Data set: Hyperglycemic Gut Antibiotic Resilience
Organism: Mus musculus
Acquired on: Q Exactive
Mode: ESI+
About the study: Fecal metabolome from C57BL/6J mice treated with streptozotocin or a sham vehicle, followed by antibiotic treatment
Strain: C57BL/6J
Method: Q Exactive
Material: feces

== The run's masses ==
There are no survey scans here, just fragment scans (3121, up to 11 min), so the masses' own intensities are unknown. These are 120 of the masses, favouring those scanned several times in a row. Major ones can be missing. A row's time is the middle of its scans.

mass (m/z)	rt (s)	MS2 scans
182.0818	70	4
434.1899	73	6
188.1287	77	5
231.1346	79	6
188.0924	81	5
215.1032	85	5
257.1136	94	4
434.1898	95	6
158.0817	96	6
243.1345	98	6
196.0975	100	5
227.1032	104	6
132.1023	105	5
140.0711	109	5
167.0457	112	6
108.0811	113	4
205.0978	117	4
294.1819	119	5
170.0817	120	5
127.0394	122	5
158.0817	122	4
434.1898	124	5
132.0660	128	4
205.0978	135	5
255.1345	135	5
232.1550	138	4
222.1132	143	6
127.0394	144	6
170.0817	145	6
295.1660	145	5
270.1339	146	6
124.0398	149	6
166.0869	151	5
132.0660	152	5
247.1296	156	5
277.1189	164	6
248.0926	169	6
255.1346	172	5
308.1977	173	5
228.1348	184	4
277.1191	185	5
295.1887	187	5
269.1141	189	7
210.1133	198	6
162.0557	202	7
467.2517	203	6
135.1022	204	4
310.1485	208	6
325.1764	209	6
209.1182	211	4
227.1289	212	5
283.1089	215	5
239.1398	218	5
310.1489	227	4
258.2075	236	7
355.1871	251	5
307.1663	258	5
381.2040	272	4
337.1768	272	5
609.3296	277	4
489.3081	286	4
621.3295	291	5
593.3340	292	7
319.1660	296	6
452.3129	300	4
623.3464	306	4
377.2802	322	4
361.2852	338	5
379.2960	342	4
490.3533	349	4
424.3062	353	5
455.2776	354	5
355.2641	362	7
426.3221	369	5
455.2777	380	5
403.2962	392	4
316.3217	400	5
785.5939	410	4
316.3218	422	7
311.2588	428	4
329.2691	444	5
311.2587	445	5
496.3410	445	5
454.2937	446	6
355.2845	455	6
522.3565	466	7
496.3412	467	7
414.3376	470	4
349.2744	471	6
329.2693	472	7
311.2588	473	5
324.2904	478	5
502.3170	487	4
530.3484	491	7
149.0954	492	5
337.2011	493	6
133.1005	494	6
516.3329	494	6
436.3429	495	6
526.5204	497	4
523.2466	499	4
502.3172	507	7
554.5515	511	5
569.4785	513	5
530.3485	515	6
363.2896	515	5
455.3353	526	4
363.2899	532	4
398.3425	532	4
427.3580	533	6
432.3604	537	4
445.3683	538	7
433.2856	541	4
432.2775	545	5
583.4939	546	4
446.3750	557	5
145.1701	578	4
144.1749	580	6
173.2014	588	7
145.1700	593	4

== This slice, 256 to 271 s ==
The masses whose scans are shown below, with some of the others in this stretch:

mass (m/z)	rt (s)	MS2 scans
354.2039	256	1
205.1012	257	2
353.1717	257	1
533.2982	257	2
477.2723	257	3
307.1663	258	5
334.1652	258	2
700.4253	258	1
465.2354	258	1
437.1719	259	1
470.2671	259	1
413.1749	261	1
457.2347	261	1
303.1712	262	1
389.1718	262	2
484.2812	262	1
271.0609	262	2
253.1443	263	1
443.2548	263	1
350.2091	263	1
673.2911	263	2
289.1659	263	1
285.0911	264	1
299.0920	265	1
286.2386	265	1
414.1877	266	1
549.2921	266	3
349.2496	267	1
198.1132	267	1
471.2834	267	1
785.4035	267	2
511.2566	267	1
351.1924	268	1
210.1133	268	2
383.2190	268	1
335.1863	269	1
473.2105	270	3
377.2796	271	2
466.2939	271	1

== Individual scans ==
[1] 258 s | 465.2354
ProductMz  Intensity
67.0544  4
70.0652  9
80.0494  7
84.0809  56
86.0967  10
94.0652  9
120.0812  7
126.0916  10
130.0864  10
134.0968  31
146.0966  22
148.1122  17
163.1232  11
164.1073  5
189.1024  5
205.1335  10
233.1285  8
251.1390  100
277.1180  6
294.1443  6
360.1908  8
Best ion formula, uncertain: C22H33N4O7+. The call may need more than this one scan.
Peak assignments: 360.1908 C19H26N3O4+ loss of C3H7NO3; 294.1443 C14H20N3O4+ loss of C8H13NO3; 277.1180 C14H17N2O4+ loss of C8H16N2O3; 251.1390 C13H19N2O3+; 233.1285 C13H17N2O2+; 205.1335 C12H17N2O+; 189.1024 C11H13N2O+; 164.1073 C10H14NO+; 163.1232 C10H15N2+; 148.1122 C10H14N+; 146.0966 C10H12N+; 134.0968 C9H12N+; 130.0864 C6H12NO2+; 126.0916 C7H12NO+; 120.0812 C8H10N+; 94.0652 C6H8N+; 86.0967 C5H12N+; 84.0809 C5H10N+; 80.0494 C5H6N+; 70.0652 C4H8N+; 67.0544 C5H7+

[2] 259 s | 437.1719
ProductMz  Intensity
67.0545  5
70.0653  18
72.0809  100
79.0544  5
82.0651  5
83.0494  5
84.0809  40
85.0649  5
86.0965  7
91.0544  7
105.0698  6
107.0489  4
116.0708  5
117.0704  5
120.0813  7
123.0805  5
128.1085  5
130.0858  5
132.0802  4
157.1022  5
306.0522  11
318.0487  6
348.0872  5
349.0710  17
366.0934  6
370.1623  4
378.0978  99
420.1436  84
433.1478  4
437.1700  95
Ion C24H25N2O6+, likely [M+H]+ of C24H24N2O6; structure open.
Peak assignments: 437.1700 C24H25N2O6+ (precursor); 420.1436 C24H22NO6+ loss of NH3; 378.0978 C21H16NO6+ loss of C3H9N; 349.0710 C20H13O6+ loss of C4H12N2; 348.0872 C20H14NO5+ loss of C4H11NO; 306.0522 C18H10O5+•; 157.1022 C12H13+; 132.0802 C9H10N+; 130.0858 C6H12NO2+; 123.0805 C8H11O+; 120.0813 C8H10N+; 117.0704 C9H9+; 116.0708 C5H10NO2+; 107.0489 C7H7O+; 105.0698 C8H9+; 91.0544 C7H7+; 86.0965 C5H12N+; 85.0649 C5H9O+; 84.0809 C5H10N+; 83.0494 C5H7O+; 82.0651 C5H8N+; 79.0544 C6H7+; 72.0809 C4H10N+; 70.0653 C4H8N+; 67.0545 C5H7+

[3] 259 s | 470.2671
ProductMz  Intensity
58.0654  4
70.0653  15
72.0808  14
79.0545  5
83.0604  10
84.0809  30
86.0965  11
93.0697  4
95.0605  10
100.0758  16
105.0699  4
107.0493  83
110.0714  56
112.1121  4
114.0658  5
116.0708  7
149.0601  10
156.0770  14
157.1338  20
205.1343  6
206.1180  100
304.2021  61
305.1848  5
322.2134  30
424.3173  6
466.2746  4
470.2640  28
Best ion formula, uncertain: C26H36N3O5+.
Peak assignments: 470.2640 C26H36N3O5+ (precursor); 322.2134 C17H28N3O3+ loss of C9H8O2; 304.2021 C17H26N3O2+ loss of C9H10O3; 206.1180 C12H16NO2+; 205.1343 C12H17N2O+; 157.1338 C8H17N2O+; 156.0770 C6H10N3O2+; 149.0601 C9H9O2+; 116.0708 C5H10NO2+; 114.0658 C4H8N3O+; 112.1121 C7H14N+; 110.0714 C5H8N3+; 107.0493 C7H7O+; 105.0699 C8H9+; 100.0758 C5H10NO+; 95.0605 C5H7N2+; 93.0697 C7H9+; 86.0965 C5H12N+; 84.0809 C5H10N+; 83.0604 C4H7N2+; 79.0545 C6H7+; 72.0808 C4H10N+; 70.0653 C4H8N+; 58.0654 C3H8N+
Possible structures for C26H35N3O5 [M+H]+ (probability): O=CNCCCCN(CCCNC(=O)CCc1ccc(O)cc1)C(=O)CCc1ccc(O)cc1 (in silico): 13%; other: 87%

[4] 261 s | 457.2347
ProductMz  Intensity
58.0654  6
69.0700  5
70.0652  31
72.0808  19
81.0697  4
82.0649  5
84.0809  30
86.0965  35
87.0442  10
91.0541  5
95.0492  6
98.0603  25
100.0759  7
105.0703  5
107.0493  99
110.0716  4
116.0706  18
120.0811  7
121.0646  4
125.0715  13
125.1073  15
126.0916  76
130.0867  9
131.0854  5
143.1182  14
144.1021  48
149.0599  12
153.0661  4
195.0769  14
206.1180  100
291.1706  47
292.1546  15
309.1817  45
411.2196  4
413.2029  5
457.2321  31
Best ion formula, uncertain: C25H33N2O6+.
Peak assignments: 457.2321 C25H33N2O6+ (precursor); 309.1817 C16H25N2O4+ loss of C9H8O2; 292.1546 C16H22NO4+ loss of C9H11NO2; 291.1706 C16H23N2O3+ loss of C9H10O3; 206.1180 C12H16NO2+; 195.0769 C9H11N2O3+; 153.0661 C7H9N2O2+; 149.0599 C9H9O2+; 144.1021 C7H14NO2+; 143.1182 C7H15N2O+; 131.0854 C10H11+; 130.0867 C6H12NO2+; 126.0916 C7H12NO+; 125.1073 C7H13N2+; 125.0715 C6H9N2O+; 121.0646 C8H9O+; 120.0811 C8H10N+; 116.0706 C5H10NO2+; 107.0493 C7H7O+; 105.0703 C8H9+; 100.0759 C5H10NO+; 98.0603 C5H8NO+; 95.0492 C6H7O+; 91.0541 C7H7+; 87.0442 C4H7O2+; 86.0965 C5H12N+; 84.0809 C5H10N+; 82.0649 C5H8N+; 81.0697 C6H9+; 72.0808 C4H10N+; 70.0652 C4H8N+; 69.0700 C5H9+; 58.0654 C3H8N+
Possible structures for C25H32N2O6 [M+H]+ (probability): O=C(O)CCCN(CCCNC(=O)CCc1ccc(O)cc1)C(=O)CCc1ccc(O)cc1 (in silico): 12%; other: 88%

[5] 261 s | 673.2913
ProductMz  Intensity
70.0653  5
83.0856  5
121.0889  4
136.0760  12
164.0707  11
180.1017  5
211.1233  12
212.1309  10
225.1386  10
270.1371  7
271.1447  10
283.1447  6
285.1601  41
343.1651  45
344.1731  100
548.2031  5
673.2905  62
Small ions: 136.0760 C8H10NO+. Ranked ion formulas (unconfirmed): C41H41N2O7+, score 0.12. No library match.

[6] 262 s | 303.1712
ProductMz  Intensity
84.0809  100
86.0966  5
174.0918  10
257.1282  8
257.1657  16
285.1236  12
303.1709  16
The ion is C17H23N2O3+. A better scan would help confirm this.
Peak assignments: 303.1709 C17H23N2O3+ (precursor); 257.1657 C16H21N2O+ loss of CH2O2; 257.1282 C15H17N2O2+ loss of C2H6O; 174.0918 C11H12NO+ loss of C6H11NO2; 86.0966 C5H12N+; 84.0809 C5H10N+

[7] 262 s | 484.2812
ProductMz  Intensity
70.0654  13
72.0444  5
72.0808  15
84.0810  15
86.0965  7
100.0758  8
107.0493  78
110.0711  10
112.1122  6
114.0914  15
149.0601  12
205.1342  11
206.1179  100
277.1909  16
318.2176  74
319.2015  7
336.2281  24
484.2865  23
Tentatively CC(=O)NCCCCN(CCCNC(=O)CCc1ccc(O)cc1)C(=O)CCc1ccc(O)cc1 (C27H37N3O5, [M+H]+).
Peak assignments: 484.2865 C27H38N3O5+ (precursor); 336.2281 C18H30N3O3+ loss of C9H8O2; 319.2015 C18H27N2O3+ loss of C9H11NO2; 318.2176 C18H28N3O2+ loss of C9H10O3; 277.1909 C16H25N2O2+; 206.1179 C12H16NO2+; 205.1342 C12H17N2O+; 149.0601 C9H9O2+; 114.0914 C6H12NO+; 112.1122 C7H14N+; 110.0711 C5H8N3+; 107.0493 C7H7O+; 100.0758 C5H10NO+; 86.0965 C5H12N+; 84.0810 C5H10N+; 72.0808 C4H10N+; 72.0444 C3H6NO+; 70.0654 C4H8N+
Possible structures for C27H37N3O5 [M+H]+ (probability): CC(=O)NCCCCN(CCCNC(=O)CCc1ccc(O)cc1)C(=O)CCc1ccc(O)cc1: 64%; other: 36%

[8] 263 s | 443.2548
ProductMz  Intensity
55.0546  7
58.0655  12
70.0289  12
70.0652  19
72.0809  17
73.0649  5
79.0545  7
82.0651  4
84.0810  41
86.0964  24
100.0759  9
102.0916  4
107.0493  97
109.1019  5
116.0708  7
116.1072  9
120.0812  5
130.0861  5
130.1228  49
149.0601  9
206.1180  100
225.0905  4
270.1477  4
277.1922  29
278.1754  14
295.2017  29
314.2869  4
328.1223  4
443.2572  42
Ranked ion formulas (unconfirmed): C25H35N2O5+, score 0.72. The first would be C25H34N2O5 as [M+H]+. Under C25H35N2O5+: assigned product ions: 295.2017 C16H27N2O3+, 278.1754 C16H24NO3+, 277.1922 C16H25N2O2+, 225.0905 C15H13O2+, 206.1180 C12H16NO2+, 149.0601 C9H9O2+, 130.1228 C7H16NO+, 130.0861 C6H12NO2+, 120.0812 C8H10N+, 116.1072 C6H14NO+, 116.0708 C5H10NO2+, 109.1019 C8H13+, 107.0493 C7H7O+, 102.0916 C5H12NO+, 100.0759 C5H10NO+, 86.0964 C5H12N+, 84.0810 C5H10N+, 82.0651 C5H8N+, 79.0545 C6H7+, 73.0649 C4H9O+, 72.0809 C4H10N+, 70.0652 C4H8N+, 70.0289 C3H4NO+, 58.0655 C3H8N+, 55.0546 C4H7+. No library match.

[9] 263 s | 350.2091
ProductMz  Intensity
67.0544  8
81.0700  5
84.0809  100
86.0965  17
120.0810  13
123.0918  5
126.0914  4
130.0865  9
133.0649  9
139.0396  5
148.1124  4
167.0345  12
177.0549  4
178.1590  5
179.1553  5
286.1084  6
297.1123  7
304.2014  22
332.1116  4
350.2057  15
Best ion formula, uncertain: C18H28N3O4+. A better scan would help confirm this.
Peak assignments: 350.2057 C18H28N3O4+ (precursor); 304.2014 C17H26N3O2+ loss of CH2O2; 179.1553 C11H19N2+ loss of C7H9NO4; 178.1590 C12H20N+ loss of C6H8N2O4; 177.0549 C10H9O3+ loss of C8H19N3O; 167.0345 C8H7O4+ loss of C10H21N3; 148.1124 C10H14N+; 139.0396 C7H7O3+; 133.0649 C9H9O+; 130.0865 C6H12NO2+; 126.0914 C7H12NO+; 123.0918 C7H11N2+; 120.0810 C8H10N+; 86.0965 C5H12N+; 84.0809 C5H10N+; 81.0700 C6H9+; 67.0544 C5H7+

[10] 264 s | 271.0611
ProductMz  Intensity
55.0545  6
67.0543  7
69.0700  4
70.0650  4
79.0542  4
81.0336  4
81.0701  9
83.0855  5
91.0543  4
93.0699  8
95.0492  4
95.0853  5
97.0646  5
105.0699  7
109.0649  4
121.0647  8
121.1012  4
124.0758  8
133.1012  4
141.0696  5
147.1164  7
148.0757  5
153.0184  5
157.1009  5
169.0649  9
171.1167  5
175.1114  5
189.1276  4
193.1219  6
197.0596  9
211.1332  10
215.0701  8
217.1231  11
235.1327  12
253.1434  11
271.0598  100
Precursor loses C2H2O3 to 197.0596. Small ions: 147.1164 C11H15+, 141.0696 C11H9+, 124.0758 C7H10NO+, 105.0699 C8H9+, 91.0543 C7H7+, 81.0336 C5H5O+, 79.0542 C6H7+, 70.0650 C4H8N+, 69.0700 C5H9+, 67.0543 C5H7+, 55.0545 C4H7+. Often a marker: 91.0543 (benzyl or tropylium), 70.0650 (proline immonium); isomers are possible. Formula: undetermined. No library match.

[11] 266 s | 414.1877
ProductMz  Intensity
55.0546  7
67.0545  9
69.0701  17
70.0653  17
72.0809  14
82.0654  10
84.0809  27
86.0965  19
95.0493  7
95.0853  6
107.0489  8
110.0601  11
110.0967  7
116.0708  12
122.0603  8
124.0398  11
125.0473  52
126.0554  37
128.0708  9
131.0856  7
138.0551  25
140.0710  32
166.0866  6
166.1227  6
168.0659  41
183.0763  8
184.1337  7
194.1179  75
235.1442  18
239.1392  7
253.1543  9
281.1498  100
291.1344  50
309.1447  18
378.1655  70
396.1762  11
Precursor loses H2O to 396.1762, 2 H2O to 378.1655. Ranked ion formulas (unconfirmed): C18H28N3O8+, score 0.82. The first would be C18H27N3O8 as [M+H]+. Under C18H28N3O8+: assigned ions: 396.1762 C18H26N3O7+, 378.1655 C18H24N3O6+, 309.1447 C15H21N2O5+, 291.1344 C15H19N2O4+, 281.1498 C14H21N2O4+, 253.1543 C13H21N2O3+, 239.1392 C12H19N2O3+, 235.1442 C13H19N2O2+, 194.1179 C11H16NO2+, 184.1337 C10H18NO2+, 183.0763 C8H11N2O3+, 168.0659 C8H10NO3+, 166.1227 C10H16NO+, 166.0866 C9H12NO2+, 140.0710 C7H10NO2+, 138.0551 C7H8NO2+, 131.0856 C10H11+, 128.0708 C6H10NO2+, 126.0554 C6H8NO2+, 124.0398 C6H6NO2+, 122.0603 C7H8NO+, 116.0708 C5H10NO2+, 110.0967 C7H12N+, 110.0601 C6H8NO+, 107.0489 C7H7O+, 95.0853 C7H11+, 95.0493 C6H7O+, 86.0965 C5H12N+, 84.0809 C5H10N+, 82.0654 C5H8N+, 72.0809 C4H10N+, 70.0653 C4H8N+, 69.0701 C5H9+, 67.0545 C5H7+, 55.0546 C4H7+. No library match.

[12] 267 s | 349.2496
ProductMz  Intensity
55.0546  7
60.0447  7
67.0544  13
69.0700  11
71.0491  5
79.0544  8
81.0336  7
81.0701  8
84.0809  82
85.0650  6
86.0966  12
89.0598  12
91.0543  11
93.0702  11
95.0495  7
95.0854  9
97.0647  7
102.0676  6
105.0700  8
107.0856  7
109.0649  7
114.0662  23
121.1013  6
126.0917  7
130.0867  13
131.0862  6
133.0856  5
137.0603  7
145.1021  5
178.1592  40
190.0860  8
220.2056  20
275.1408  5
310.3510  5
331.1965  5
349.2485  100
Best ion formula, uncertain: C20H33N2O3+.
Peak assignments: 349.2485 C20H33N2O3+ (precursor); 220.2056 C15H26N+ loss of C5H7NO3; 190.0860 C11H12NO2+ loss of C9H21NO; 178.1592 C12H20N+ loss of C8H13NO3; 145.1021 C11H13+; 137.0603 C8H9O2+; 131.0862 C10H11+; 130.0867 C6H12NO2+; 126.0917 C7H12NO+; 121.1013 C9H13+; 109.0649 C7H9O+; 107.0856 C8H11+; 105.0700 C8H9+; 97.0647 C6H9O+; 95.0854 C7H11+; 95.0495 C6H7O+; 93.0702 C7H9+; 91.0543 C7H7+; 86.0966 C5H12N+; 85.0650 C5H9O+; 84.0809 C5H10N+; 81.0701 C6H9+; 81.0336 C5H5O+; 79.0544 C6H7+; 71.0491 C4H7O+; 69.0700 C5H9+; 67.0544 C5H7+; 60.0447 C2H6NO+; 55.0546 C4H7+

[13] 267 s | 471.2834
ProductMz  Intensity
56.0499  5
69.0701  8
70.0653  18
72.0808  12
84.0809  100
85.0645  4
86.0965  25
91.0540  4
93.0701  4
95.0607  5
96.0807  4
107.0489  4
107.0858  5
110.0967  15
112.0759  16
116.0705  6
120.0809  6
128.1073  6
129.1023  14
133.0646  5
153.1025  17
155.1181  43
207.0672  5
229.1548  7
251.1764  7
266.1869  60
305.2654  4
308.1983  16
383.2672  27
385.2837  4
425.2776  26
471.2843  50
Ion C22H39N4O7+, likely [M+H]+ of C22H38N4O7; structure open. A better scan would help confirm this.
Peak assignments: 471.2843 C22H39N4O7+ (precursor); 425.2776 C21H37N4O5+ loss of CH2O2; 308.1983 C16H26N3O3+ loss of C6H13NO4; 266.1869 C14H24N3O2+; 251.1764 C14H23N2O2+; 229.1548 C11H21N2O3+; 207.0672 C12H7N4+; 155.1181 C8H15N2O+; 153.1025 C8H13N2O+; 133.0646 C9H9O+; 129.1023 C6H13N2O+; 128.1073 C7H14NO+; 120.0809 C8H10N+; 116.0705 C5H10NO2+; 112.0759 C6H10NO+; 110.0967 C7H12N+; 107.0858 C8H11+; 107.0489 C7H7O+; 96.0807 C6H10N+; 95.0607 C5H7N2+; 93.0701 C7H9+; 91.0540 C7H7+; 86.0965 C5H12N+; 85.0645 C5H9O+; 84.0809 C5H10N+; 72.0808 C4H10N+; 70.0653 C4H8N+; 69.0701 C5H9+; 56.0499 C3H6N+

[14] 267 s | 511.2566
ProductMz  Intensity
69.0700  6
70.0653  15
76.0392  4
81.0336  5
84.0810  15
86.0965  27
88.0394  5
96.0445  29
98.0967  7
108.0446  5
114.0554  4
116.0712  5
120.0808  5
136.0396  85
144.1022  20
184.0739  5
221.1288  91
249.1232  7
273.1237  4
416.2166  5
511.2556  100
Small ions: 144.1022 C7H14NO2+, 120.0808 C8H10N+, 116.0712 C5H10NO2+, 108.0446 C6H6NO+, 98.0967 C6H12N+, 96.0445 C5H6NO+, 88.0394 C3H6NO2+, 86.0965 C5H12N+, 84.0810 C5H10N+, 81.0336 C5H5O+, 70.0653 C4H8N+, 69.0700 C5H9+. Often a marker: 84.0810 (lysine or pipecolate immonium), 70.0653 (proline immonium); isomers are possible. Ranked ion formulas (unconfirmed): C27H35N4O6+, score 0.12. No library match.

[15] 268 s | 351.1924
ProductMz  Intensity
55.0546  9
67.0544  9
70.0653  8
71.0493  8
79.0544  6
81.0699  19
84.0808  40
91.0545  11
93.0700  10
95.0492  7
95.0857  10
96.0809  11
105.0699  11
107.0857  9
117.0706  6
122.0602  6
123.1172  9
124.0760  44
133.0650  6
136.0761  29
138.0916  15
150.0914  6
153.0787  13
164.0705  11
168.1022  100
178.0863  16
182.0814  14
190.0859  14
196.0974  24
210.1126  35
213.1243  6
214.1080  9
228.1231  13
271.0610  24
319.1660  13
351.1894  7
Best ion formula, uncertain: C18H27N2O5+. A better scan would help confirm this.
Peak assignments: 351.1894 C18H27N2O5+ (precursor); 319.1660 C17H23N2O4+ loss of CH4O; 228.1231 C11H18NO4+ loss of C7H9NO; 214.1080 C10H16NO4+ loss of C8H11NO; 213.1243 C10H17N2O3+ loss of C8H10O2; 210.1126 C11H16NO3+ loss of C7H11NO2; 196.0974 C10H14NO3+ loss of C8H13NO2; 190.0859 C11H12NO2+ loss of C7H15NO3; 182.0814 C9H12NO3+ loss of C9H15NO2; 178.0863 C10H12NO2+ loss of C8H15NO3; 168.1022 C9H14NO2+ loss of C9H13NO3; 164.0705 C9H10NO2+ loss of C9H17NO3; 153.0787 C8H11NO2+•; 150.0914 C9H12NO+; 138.0916 C8H12NO+; 136.0761 C8H10NO+; 133.0650 C9H9O+; 124.0760 C7H10NO+; 123.1172 C9H15+; 122.0602 C7H8NO+; 117.0706 C9H9+; 107.0857 C8H11+; 105.0699 C8H9+; 96.0809 C6H10N+; 95.0857 C7H11+; 95.0492 C6H7O+; 93.0700 C7H9+; 91.0545 C7H7+; 84.0808 C5H10N+; 81.0699 C6H9+; 79.0544 C6H7+; 71.0493 C4H7O+; 70.0653 C4H8N+; 67.0544 C5H7+; 55.0546 C4H7+

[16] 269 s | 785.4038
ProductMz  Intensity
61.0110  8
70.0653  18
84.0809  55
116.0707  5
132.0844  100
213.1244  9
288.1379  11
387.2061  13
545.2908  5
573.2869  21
Ion C38H57N8O8S+, likely [M+H]+ of C38H56N8O8S; structure open.
Peak assignments: 132.0844 C6H14NS+; 116.0707 C5H10NO2+; 84.0809 C5H10N+; 70.0653 C4H8N+; 61.0110 C2H5S+
Possible structures for C38H56N8O8S [M+H]+ (probability): CSCCC(C(=O)NC(CCC(N)=O)C(=O)NC(C(=O)NC(Cc1c[nH]c2ccccc12)C(=O)N1CCCC1C(=O)N1CCCC1C(=O)O)C(C)C)N(C)C (in silico): 10%; other: 90%

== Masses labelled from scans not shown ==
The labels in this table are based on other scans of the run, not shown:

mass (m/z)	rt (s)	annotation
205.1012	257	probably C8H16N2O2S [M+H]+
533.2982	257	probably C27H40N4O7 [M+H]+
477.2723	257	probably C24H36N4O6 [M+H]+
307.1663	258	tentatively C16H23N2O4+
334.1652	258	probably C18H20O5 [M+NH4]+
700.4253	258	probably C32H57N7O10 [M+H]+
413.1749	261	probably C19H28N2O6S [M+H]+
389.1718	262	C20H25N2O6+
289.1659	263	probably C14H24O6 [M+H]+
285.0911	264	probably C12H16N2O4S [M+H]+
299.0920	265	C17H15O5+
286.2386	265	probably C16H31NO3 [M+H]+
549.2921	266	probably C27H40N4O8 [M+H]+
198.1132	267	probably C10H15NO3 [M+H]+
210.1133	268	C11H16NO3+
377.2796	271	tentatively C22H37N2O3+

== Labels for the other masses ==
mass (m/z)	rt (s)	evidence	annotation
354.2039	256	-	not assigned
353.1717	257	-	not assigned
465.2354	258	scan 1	tentatively C22H33N4O7+
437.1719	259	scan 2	probably C24H24N2O6 [M+H]+
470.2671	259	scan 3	tentatively C26H36N3O5+
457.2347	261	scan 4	tentatively C25H33N2O6+
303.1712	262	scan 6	probably C17H23N2O3+
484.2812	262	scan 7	tentatively CC(=O)NCCCCN(CCCNC(=O)CCc1ccc(O)cc1)C(=O)CCc1ccc(O)cc1, C27H37N3O5 [M+H]+
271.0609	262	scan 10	not assigned
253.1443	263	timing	probably [M+H-2H2O]+ of the molecule that gives 289.1659 (C14H24O6)
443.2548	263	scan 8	not assigned
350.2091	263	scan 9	tentatively C18H28N3O4+
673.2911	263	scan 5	not assigned
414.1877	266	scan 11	not assigned
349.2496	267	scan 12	tentatively C20H33N2O3+
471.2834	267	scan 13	probably C22H38N4O7 [M+H]+
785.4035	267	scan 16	probably C38H56N8O8S [M+H]+
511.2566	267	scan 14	not assigned
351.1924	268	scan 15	tentatively C18H27N2O5+
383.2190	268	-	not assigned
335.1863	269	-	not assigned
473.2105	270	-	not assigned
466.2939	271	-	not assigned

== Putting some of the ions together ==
- At 263 s, 2 masses probably come from one molecule, C14H24O6: 289.1659 [M+H]+ and 253.1443 [M+H-2H2O]+.